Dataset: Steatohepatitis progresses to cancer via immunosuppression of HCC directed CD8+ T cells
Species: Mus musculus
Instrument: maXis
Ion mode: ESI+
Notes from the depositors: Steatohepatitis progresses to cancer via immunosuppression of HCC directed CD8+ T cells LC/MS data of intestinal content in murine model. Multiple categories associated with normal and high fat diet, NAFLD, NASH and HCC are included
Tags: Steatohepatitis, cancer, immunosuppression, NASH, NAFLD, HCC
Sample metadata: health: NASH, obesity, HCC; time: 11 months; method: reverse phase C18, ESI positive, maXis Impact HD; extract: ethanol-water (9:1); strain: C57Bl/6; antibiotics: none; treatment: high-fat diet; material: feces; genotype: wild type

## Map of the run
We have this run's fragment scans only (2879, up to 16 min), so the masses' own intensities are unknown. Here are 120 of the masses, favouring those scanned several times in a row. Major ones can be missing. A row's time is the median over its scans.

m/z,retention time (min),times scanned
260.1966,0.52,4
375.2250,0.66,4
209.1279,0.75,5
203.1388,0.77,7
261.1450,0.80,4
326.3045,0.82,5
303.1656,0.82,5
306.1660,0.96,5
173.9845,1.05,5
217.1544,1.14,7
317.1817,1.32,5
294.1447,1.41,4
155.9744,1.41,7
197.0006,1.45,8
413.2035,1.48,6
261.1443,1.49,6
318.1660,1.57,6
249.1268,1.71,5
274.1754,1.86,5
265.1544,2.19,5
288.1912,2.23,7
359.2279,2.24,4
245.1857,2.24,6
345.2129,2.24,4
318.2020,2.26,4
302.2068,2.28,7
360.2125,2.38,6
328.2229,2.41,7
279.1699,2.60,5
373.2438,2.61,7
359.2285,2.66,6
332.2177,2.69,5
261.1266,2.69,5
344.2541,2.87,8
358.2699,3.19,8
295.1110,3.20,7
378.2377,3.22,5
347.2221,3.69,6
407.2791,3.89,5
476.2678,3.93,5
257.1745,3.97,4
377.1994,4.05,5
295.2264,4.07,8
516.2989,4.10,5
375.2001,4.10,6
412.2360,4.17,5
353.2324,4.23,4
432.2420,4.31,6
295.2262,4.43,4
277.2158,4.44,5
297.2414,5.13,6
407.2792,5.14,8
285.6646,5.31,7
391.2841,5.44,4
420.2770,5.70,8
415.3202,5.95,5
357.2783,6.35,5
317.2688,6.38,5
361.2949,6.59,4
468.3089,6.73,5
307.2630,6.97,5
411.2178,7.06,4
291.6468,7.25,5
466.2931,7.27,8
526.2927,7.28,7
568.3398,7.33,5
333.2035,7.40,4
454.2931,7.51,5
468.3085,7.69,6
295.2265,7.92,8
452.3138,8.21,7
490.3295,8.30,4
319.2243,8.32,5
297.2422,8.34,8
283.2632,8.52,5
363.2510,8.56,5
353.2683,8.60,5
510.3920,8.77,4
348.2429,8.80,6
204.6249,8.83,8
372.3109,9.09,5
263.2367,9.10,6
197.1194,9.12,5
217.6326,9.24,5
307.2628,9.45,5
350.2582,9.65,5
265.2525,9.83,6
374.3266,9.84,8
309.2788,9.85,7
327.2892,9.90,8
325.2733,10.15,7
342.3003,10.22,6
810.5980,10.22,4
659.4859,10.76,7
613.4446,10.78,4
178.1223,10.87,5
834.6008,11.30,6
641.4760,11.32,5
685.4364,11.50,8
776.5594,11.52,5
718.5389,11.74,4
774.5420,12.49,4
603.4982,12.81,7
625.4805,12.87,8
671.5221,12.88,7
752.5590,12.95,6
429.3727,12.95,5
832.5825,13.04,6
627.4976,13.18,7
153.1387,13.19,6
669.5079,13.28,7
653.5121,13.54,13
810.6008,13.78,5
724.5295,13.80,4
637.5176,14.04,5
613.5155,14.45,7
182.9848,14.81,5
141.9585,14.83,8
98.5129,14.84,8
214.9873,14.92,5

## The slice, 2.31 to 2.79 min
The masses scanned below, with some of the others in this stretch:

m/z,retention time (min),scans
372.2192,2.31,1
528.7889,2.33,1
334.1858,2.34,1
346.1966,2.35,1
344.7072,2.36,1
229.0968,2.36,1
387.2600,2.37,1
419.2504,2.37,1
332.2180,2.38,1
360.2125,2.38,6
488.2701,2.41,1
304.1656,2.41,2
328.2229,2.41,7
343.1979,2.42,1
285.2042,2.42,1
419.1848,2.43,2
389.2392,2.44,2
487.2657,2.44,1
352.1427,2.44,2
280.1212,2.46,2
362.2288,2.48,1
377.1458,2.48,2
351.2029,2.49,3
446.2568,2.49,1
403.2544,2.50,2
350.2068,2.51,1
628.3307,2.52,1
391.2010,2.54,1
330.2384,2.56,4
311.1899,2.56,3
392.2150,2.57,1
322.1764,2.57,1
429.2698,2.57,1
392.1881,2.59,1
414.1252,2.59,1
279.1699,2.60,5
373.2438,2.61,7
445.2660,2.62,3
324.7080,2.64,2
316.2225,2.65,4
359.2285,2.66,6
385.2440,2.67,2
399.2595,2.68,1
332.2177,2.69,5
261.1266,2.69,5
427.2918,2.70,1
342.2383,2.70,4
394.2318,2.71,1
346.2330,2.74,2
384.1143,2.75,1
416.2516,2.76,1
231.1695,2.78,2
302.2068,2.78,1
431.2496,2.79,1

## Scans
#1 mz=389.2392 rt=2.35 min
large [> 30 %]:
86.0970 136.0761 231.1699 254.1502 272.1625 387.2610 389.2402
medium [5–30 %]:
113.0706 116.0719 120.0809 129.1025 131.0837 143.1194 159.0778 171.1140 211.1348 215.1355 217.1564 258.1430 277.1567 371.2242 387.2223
Likely formula C17H32N4O6 ([M+H]+, ion C17H33N4O6+). Class: Polypeptides.
Assigned peaks: 86.0970 C5H12N+ | 113.0706 C5H9N2O+ | 120.0809 C8H10N+ | 129.1025 C6H13N2O+ | 136.0761 C8H10NO+ | 171.1140 C8H15N2O2+ | 211.1348 C15H17N+• | 231.1699 C11H23N2O3+ | 254.1502 C12H20N3O3+ | 389.2402 C17H33N4O6+ (precursor)

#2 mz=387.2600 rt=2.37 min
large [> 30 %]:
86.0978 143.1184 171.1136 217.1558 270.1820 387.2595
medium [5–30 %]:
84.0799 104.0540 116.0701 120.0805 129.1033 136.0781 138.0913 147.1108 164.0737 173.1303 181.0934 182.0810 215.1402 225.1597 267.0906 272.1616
Likely formula C18H34N4O5 ([M+H]+, ion C18H35N4O5+). Class: Polypeptides.
Assigned peaks: 116.0701 C5H10NO2+ | 120.0805 C8H10N+ | 129.1033 C6H13N2O+ | 138.0913 C8H12NO+ | 143.1184 C7H15N2O+ | 171.1136 C8H15N2O2+ | 181.0934 C4H13N4O4+ | 182.0810 C9H12NO3+ | 215.1402 C10H19N2O3+ | 217.1558 C10H21N2O3+ | 225.1597 C12H21N2O2+ | 270.1820 C13H24N3O3+ | 272.1616 C12H22N3O4+ | 387.2595 C18H35N4O5+ (precursor)

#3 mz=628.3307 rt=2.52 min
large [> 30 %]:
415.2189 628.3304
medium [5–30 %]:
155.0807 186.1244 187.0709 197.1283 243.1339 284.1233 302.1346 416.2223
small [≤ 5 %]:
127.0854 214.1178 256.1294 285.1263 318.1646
Likely formula C27H45N7O10 ([M+H]+, ion C27H46N7O10+).
Assigned peaks: 186.1244 C8H16N3O2+ | 187.0709 C7H11N2O4+ | 197.1283 C10H17N2O2+ | 243.1339 C11H19N2O4+ | 256.1294 C11H18N3O4+ | 302.1346 C12H20N3O6+ | 415.2189 C18H31N4O7+ | 628.3304 C27H46N7O10+ (precursor)
Structure candidates for C27H45N7O10 [M+H]+, most likely first: CCC(C)C(NC(=O)C(CCC(=O)O)NC(=O)CNC(=O)C1CCCN1C(=O)C(NC(=O)C(N)CC(N)=O)C(C)C)C(=O)O (in silico) 8% | CC(C)CC(NC(=O)C(CCC(=O)O)NC(=O)CNC(=O)C1CCCN1C(=O)C(NC(=O)C(N)CC(N)=O)C(C)C)C(=O)O (in silico) 3% | not listed 89%

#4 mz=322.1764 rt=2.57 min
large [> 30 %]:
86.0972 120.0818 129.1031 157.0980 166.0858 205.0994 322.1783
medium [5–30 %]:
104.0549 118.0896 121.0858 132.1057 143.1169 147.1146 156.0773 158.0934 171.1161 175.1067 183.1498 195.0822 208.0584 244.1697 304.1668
Likely formula C16H23N3O4 ([M+H]+, ion C16H24N3O4+).
Assigned peaks: 86.0972 C5H12N+ | 120.0818 C8H10N+ | 129.1031 C6H13N2O+ | 156.0773 C6H10N3O2+ | 157.0980 C7H13N2O2+ | 158.0934 C6H12N3O2+ | 166.0858 C9H12NO2+ | 171.1161 C13H15+ | 183.1498 C10H19N2O+ | 304.1668 C16H22N3O3+ | 322.1783 C16H24N3O4+ (precursor)

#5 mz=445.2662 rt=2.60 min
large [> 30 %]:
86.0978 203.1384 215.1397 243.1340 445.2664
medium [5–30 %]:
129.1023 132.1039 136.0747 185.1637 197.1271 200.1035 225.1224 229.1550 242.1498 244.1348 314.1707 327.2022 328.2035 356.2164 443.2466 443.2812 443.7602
Likely formula C20H36N4O7 ([M+H]+, ion C20H37N4O7+).
Assigned peaks: 129.1023 C6H13N2O+ | 136.0747 C6H8N4+• | 200.1035 C8H14N3O3+ | 203.1384 C9H19N2O3+ | 215.1397 C10H19N2O3+ | 229.1550 C11H21N2O3+ | 242.1498 C11H20N3O3+ | 243.1340 C11H19N2O4+ | 314.1707 C14H24N3O5+ | 327.2022 C15H27N4O4+ | 328.2035 C19H26N3O2+ | 445.2664 C20H37N4O7+ (precursor)

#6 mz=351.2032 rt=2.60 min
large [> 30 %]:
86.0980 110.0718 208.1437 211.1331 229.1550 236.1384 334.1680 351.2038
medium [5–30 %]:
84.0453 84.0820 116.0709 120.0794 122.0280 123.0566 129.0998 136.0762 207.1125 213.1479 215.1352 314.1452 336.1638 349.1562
Ion formula C17H27N4O4+; adduct and structure open. A better scan would help confirm this.

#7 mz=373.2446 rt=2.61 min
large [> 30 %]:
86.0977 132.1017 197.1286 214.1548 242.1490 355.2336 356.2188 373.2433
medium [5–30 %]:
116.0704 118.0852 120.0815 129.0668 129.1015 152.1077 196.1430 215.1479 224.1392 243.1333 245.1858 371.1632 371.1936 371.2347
Likely formula C17H32N4O5 ([M+H]+, ion C17H33N4O5+).
Assigned peaks: 116.0704 C5H10NO2+ | 120.0815 C8H10N+ | 129.0668 C5H9N2O2+ | 129.1015 C6H13N2O+ | 132.1017 C6H14NO2+ | 152.1077 C9H14NO+ | 197.1286 C10H17N2O2+ | 214.1548 C10H20N3O2+ | 224.1392 C11H18N3O2+ | 243.1333 C11H19N2O4+ | 245.1858 C12H25N2O3+ | 355.2336 C17H31N4O4+ | 356.2188 C17H30N3O5+ | 373.2433 C17H33N4O5+ (precursor)

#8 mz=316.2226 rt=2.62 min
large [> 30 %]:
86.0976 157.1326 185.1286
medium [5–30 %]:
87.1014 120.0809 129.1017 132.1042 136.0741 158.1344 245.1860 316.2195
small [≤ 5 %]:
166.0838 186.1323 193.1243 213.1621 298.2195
Ion formula probably C15H30N3O4+. A better scan would help confirm this.

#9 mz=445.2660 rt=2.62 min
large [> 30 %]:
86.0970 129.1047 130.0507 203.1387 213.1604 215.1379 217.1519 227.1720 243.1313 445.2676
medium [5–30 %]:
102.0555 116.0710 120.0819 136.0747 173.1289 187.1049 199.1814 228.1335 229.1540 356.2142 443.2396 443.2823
Likely formula C20H36N4O7 ([M+H]+, ion C20H37N4O7+). A better scan would help confirm this.
Assigned peaks: 86.0970 C5H12N+ | 102.0555 C4H8NO2+ | 116.0710 C5H10NO2+ | 120.0819 C8H10N+ | 130.0507 C5H8NO3+ | 136.0747 C6H8N4+• | 173.1289 C8H17N2O2+ | 199.1814 C11H23N2O+ | 203.1387 C9H19N2O3+ | 213.1604 C11H21N2O2+ | 228.1335 C10H18N3O3+ | 229.1540 C11H21N2O3+ | 243.1313 C6H19N4O6+ | 445.2676 C20H37N4O7+ (precursor)

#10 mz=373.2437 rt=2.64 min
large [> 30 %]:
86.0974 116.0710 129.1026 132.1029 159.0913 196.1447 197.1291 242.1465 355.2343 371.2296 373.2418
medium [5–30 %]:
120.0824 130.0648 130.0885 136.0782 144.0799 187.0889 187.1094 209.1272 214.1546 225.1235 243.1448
Losses from the precursor: H2O to 355.2343. Small ions: 159.0913 C10H11N2+, 130.0648 C9H8N+, 129.1026 C6H13N2O+, 116.0710 C5H10NO2+. Possible markers: 159.0913 (tryptophan immonium), 130.0648 (indole methylene).

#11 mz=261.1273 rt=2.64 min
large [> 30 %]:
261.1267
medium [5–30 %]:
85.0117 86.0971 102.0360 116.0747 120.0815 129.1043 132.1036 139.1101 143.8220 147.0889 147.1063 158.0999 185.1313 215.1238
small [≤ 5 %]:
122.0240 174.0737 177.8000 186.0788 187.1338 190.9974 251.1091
Ion formula probably C11H21N2O3S+. A better scan would help confirm this.

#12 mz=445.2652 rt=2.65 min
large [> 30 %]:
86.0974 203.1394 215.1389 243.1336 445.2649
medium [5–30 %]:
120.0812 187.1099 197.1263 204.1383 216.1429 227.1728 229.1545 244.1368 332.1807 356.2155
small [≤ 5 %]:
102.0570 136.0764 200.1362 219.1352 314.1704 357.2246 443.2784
Likely formula C20H36N4O7 ([M+H]+, ion C20H37N4O7+).
Assigned peaks: 86.0974 C5H12N+ | 120.0812 C8H10N+ | 136.0764 C8H10NO+ | 187.1099 C11H13N3+• | 203.1394 C9H19N2O3+ | 204.1383 C13H18NO+ | 215.1389 C10H19N2O3+ | 219.1352 C9H19N2O4+ | 229.1545 C11H21N2O3+ | 243.1336 C11H19N2O4+ | 314.1704 C14H24N3O5+ | 332.1807 C14H26N3O6+ | 445.2649 C20H37N4O7+ (precursor)

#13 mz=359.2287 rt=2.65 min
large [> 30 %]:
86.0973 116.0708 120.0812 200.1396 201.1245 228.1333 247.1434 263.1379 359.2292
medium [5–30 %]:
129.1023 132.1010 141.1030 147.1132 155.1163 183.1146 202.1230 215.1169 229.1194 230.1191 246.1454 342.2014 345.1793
[M+H]+ of C16H30N4O5; a weak lead is Asn-Leu-Ile, CCC(C)C(NC(=O)C(CC(C)C)NC(=O)C(N)CC(N)=O)C(=O)O or something close to it.
Assigned peaks: 86.0973 C5H12N+ | 116.0708 C5H10NO2+ | 120.0812 C8H10N+ | 129.1023 C6H13N2O+ | 141.1030 C7H13N2O+ | 147.1132 C6H15N2O2+ | 200.1396 C9H18N3O2+ | 201.1245 C9H17N2O3+ | 202.1230 C13H16NO+ | 229.1194 C10H17N2O4+ | 246.1454 C10H20N3O4+ | 247.1434 C14H19N2O2+ | 342.2014 C16H28N3O5+ | 359.2292 C16H31N4O5+ (precursor)

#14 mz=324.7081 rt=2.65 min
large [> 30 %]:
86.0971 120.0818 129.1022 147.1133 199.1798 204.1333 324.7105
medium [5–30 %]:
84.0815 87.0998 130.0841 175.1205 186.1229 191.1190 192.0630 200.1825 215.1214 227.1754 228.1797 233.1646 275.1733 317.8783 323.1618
Small ions: 86.0971 C5H12N+, 84.0815 C5H10N+. Possible markers: 86.0971 (leucine or isoleucine immonium), 84.0815 (lysine or pipecolate immonium).

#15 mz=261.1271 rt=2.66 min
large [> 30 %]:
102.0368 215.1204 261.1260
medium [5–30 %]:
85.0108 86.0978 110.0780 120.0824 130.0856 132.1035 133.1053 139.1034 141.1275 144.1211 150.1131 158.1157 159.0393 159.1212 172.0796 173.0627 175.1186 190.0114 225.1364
Likely formula C11H20N2O3S ([M+H]+, ion C11H21N2O3S+).

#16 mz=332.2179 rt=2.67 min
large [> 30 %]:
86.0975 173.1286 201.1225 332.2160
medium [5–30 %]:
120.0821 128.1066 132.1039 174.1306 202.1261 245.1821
Likely formula C15H29N3O5 ([M+H]+, ion C15H30N3O5+). A better scan would help confirm this.
Assigned peaks: 86.0975 C5H12N+ | 128.1066 C7H14NO+ | 173.1286 C8H17N2O2+ | 332.2160 C15H30N3O5+ (precursor)

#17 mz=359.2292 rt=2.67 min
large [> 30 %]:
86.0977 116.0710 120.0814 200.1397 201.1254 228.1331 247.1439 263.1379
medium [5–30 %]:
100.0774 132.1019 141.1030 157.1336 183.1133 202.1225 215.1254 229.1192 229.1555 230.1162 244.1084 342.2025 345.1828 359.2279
Ion formula probably C16H31N4O5+.
Assigned peaks: 116.0710 C5H10NO2+ | 120.0814 C8H10N+ | 132.1019 C6H14NO2+ | 141.1030 C7H13N2O+ | 157.1336 C8H17N2O+ | 183.1133 C9H15N2O2+ | 200.1397 C9H18N3O2+ | 202.1225 C13H16NO+ | 229.1192 C10H17N2O4+ | 229.1555 C11H21N2O3+ | 247.1439 C14H19N2O2+ | 342.2025 C16H28N3O5+ | 359.2279 C16H31N4O5+ (precursor)

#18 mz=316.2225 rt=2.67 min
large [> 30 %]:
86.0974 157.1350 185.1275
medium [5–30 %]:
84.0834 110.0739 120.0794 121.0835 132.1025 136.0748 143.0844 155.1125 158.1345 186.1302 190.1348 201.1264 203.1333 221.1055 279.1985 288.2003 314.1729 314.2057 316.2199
Ion formula C15H30N3O4+; adduct and structure open. A better scan would help confirm this.

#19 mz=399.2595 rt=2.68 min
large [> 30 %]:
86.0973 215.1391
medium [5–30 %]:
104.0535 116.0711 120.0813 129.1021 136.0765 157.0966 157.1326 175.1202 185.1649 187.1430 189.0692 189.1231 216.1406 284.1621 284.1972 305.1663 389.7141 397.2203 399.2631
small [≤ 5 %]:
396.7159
Likely formula C19H34N4O5 ([M+H]+, ion C19H35N4O5+).
Assigned peaks: 86.0973 C5H12N+ | 116.0711 C5H10NO2+ | 120.0813 C8H10N+ | 129.1021 C6H13N2O+ | 136.0765 C8H10NO+ | 157.0966 C7H13N2O2+ | 185.1649 C10H21N2O+ | 189.0692 C15H9+ | 189.1231 C8H17N2O3+ | 215.1391 C10H19N2O3+ | 284.1972 C14H26N3O3+ | 399.2631 C19H35N4O5+ (precursor)
Structure candidates for C19H34N4O5 [M+H]+, most likely first: CCC(C)C(N)C(=O)NC(C)C(=O)NC(C(=O)N1CCCC1C(=O)O)C(C)C 9% | CCC(C)C(NC(=O)C(C)N)C(=O)N1CCCC1C(=O)NC(C(=O)O)C(C)C (in silico) 4% | not listed 87%

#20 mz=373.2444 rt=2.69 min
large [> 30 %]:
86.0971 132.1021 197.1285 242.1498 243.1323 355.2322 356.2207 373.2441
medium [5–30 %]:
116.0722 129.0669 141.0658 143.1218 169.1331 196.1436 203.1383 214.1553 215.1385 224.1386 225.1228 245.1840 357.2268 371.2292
Likely formula C17H32N4O5 ([M+H]+, ion C17H33N4O5+).
Assigned peaks: 86.0971 C5H12N+ | 129.0669 C5H9N2O2+ | 132.1021 C6H14NO2+ | 141.0658 C6H9N2O2+ | 169.1331 C9H17N2O+ | 197.1285 C10H17N2O2+ | 203.1383 C9H19N2O3+ | 214.1553 C10H20N3O2+ | 215.1385 C10H19N2O3+ | 224.1386 C11H18N3O2+ | 225.1228 C11H17N2O3+ | 242.1498 C11H20N3O3+ | 373.2441 C17H33N4O5+ (precursor)
Structure candidates for C17H32N4O5 [M+H]+, most likely first: Gln-Leu-Leu, CC(C)CC(NC(=O)C(CC(C)C)NC(=O)C(N)CCC(N)=O)C(=O)O 6% | Gln-Ile-Leu, CCC(C)C(NC(=O)C(N)CCC(N)=O)C(=O)NC(CC(C)C)C(=O)O 4% | Gln-Leu-Ile, CCC(C)C(NC(=O)C(CC(C)C)NC(=O)C(N)CCC(N)=O)C(=O)O 3% | not listed 87%

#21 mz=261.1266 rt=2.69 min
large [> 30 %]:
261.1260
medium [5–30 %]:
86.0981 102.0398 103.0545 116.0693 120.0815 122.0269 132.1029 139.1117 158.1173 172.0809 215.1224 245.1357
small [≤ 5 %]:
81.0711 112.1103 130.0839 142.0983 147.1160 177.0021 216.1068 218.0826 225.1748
Ion formula probably C11H21N2O3S+.

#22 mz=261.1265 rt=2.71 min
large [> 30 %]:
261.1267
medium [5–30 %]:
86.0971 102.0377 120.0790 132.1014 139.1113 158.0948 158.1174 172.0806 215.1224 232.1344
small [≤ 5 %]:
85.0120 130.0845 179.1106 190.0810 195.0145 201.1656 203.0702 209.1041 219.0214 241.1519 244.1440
Ion formula probably C11H21N2O3S+. Class: Carboxylic acids and derivatives.
Assigned peaks: 86.0971 C5H12N+ | 102.0377 C4H8NS+ | 132.1014 C6H14NO2+ | 139.1113 C9H15O+ | 158.1174 C8H16NO2+ | 179.1106 C8H19O2S+ | 215.1224 C10H19N2OS+ | 261.1267 C11H21N2O3S+ (precursor)

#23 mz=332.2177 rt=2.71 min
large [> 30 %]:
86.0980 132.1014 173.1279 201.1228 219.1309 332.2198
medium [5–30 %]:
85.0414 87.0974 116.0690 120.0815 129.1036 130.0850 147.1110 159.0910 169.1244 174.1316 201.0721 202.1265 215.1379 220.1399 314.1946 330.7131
Ion formula C15H30N3O5+; adduct and structure open. A better scan would help confirm this.

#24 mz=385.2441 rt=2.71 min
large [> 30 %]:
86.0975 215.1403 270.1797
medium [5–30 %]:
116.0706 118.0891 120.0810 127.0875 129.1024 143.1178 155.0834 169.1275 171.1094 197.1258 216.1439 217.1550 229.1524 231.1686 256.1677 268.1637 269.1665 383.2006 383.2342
Ion formula probably C18H33N4O5+. A better scan would help confirm this.
Assigned peaks: 86.0975 C5H12N+ | 116.0706 C5H10NO2+ | 120.0810 C8H10N+ | 127.0875 C6H11N2O+ | 129.1024 C6H13N2O+ | 143.1178 C7H15N2O+ | 215.1403 C10H19N2O3+ | 217.1550 C10H21N2O3+

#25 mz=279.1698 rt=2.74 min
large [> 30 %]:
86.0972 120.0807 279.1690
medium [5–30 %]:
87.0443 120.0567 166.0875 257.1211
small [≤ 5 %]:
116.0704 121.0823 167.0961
[M+H]+ of C15H22N2O3; a weak lead is H-Leu-Phe-OH, CC(C)CC(N)C(=O)NC(Cc1ccccc1)C(=O)O or something close to it. A better scan would help confirm this.
Assigned peaks: 86.0972 C5H12N+ | 87.0443 C4H7O2+ | 116.0704 C5H10NO2+ | 120.0807 C8H10N+ | 279.1690 C15H23N2O3+ (precursor)
Structure candidates for C15H22N2O3 [M+H]+, most likely first: H-Leu-Phe-OH, CC(C)CC(N)C(=O)NC(Cc1ccccc1)C(=O)O 19% | H-Ile-Phe, CCC(C)C(N)C(=O)NC(Cc1ccccc1)C(=O)O 6% | 2-(2-aminohexanoylamino)-3-phenylpropanoic acid, CCCCC(N)C(=O)NC(Cc1ccccc1)C(=O)O 5% | not listed 70%

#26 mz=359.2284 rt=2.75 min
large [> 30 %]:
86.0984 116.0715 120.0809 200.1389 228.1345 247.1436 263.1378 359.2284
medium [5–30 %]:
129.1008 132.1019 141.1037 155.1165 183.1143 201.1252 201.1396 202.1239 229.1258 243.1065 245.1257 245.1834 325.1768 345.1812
Ion formula probably C16H31N4O5+.
Assigned peaks: 116.0715 C5H10NO2+ | 120.0809 C8H10N+ | 132.1019 C6H14NO2+ | 200.1389 C9H18N3O2+ | 202.1239 C13H16NO+ | 228.1345 C10H18N3O3+ | 245.1257 C9H17N4O4+ | 247.1436 C14H19N2O2+ | 359.2284 C16H31N4O5+ (precursor)

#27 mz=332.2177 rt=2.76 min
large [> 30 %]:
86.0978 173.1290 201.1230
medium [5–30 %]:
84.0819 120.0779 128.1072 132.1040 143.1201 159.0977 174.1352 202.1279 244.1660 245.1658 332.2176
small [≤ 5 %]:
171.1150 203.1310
Ion formula C15H30N3O5+; adduct and structure open. A better scan would help confirm this.
Assigned peaks: 128.1072 C7H14NO+ | 173.1290 C8H17N2O2+ | 201.1230 C9H17N2O3+ | 244.1660 C11H22N3O3+ | 332.2176 C15H30N3O5+ (precursor)
Structure candidates for C15H29N3O5 [M+H]+, most likely first: Ser-Leu-Leu, CC(C)CC(NC(=O)C(CC(C)C)NC(=O)C(N)CO)C(=O)O 16% | Ser-Ile-Ile, CCC(C)C(NC(=O)C(NC(=O)C(N)CO)C(C)CC)C(=O)O 13% | Ser-Ile-Leu, CCC(C)C(NC(=O)C(N)CO)C(=O)NC(CC(C)C)C(=O)O 9% | Ser-Leu-Ile, CCC(C)C(NC(=O)C(CC(C)C)NC(=O)C(N)CO)C(=O)O 7% | not listed 55%

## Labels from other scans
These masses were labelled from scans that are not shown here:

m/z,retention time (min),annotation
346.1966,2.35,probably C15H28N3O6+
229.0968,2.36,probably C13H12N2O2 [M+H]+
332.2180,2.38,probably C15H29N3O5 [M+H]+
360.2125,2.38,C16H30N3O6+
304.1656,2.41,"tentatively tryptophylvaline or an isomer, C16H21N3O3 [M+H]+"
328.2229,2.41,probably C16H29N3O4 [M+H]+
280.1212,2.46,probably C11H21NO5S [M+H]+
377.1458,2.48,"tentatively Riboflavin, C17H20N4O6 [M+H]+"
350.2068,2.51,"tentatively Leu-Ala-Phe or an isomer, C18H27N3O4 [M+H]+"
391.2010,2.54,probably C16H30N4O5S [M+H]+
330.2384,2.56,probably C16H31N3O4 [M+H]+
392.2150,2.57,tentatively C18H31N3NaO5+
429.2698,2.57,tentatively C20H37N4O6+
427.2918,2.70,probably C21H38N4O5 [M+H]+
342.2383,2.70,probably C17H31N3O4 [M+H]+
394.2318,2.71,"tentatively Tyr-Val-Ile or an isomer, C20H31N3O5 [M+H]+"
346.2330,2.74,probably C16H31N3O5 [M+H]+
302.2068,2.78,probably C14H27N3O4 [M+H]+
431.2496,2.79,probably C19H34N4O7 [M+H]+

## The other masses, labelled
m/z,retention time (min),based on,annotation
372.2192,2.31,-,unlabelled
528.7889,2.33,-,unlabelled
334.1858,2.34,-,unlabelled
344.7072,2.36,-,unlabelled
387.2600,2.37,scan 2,probably C18H34N4O5 [M+H]+
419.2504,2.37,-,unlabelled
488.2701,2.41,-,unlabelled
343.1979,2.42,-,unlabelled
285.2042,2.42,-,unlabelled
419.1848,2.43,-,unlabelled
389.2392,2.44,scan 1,probably C17H32N4O6 [M+H]+
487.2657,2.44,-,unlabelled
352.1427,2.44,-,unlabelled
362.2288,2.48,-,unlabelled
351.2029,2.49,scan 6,probably C17H27N4O4+
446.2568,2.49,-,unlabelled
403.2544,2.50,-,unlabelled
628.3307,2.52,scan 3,probably C27H45N7O10 [M+H]+
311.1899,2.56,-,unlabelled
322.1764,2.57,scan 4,probably C16H23N3O4 [M+H]+
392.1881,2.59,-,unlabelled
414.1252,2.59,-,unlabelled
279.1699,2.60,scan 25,"tentatively H-Leu-Phe-OH or an isomer, C15H22N2O3 [M+H]+"
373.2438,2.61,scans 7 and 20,probably C17H32N4O5 [M+H]+
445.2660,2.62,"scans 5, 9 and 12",probably C20H36N4O7 [M+H]+
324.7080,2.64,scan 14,unlabelled
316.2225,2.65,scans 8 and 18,tentatively C15H30N3O4+
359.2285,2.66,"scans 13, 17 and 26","tentatively Asn-Leu-Ile or an isomer, C16H30N4O5 [M+H]+"
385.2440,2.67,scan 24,tentatively C18H33N4O5+
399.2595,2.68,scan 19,probably C19H34N4O5 [M+H]+
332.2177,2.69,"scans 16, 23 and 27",probably C15H29N3O5 [M+H]+
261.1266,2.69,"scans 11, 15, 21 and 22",probably C11H20N2O3S [M+H]+
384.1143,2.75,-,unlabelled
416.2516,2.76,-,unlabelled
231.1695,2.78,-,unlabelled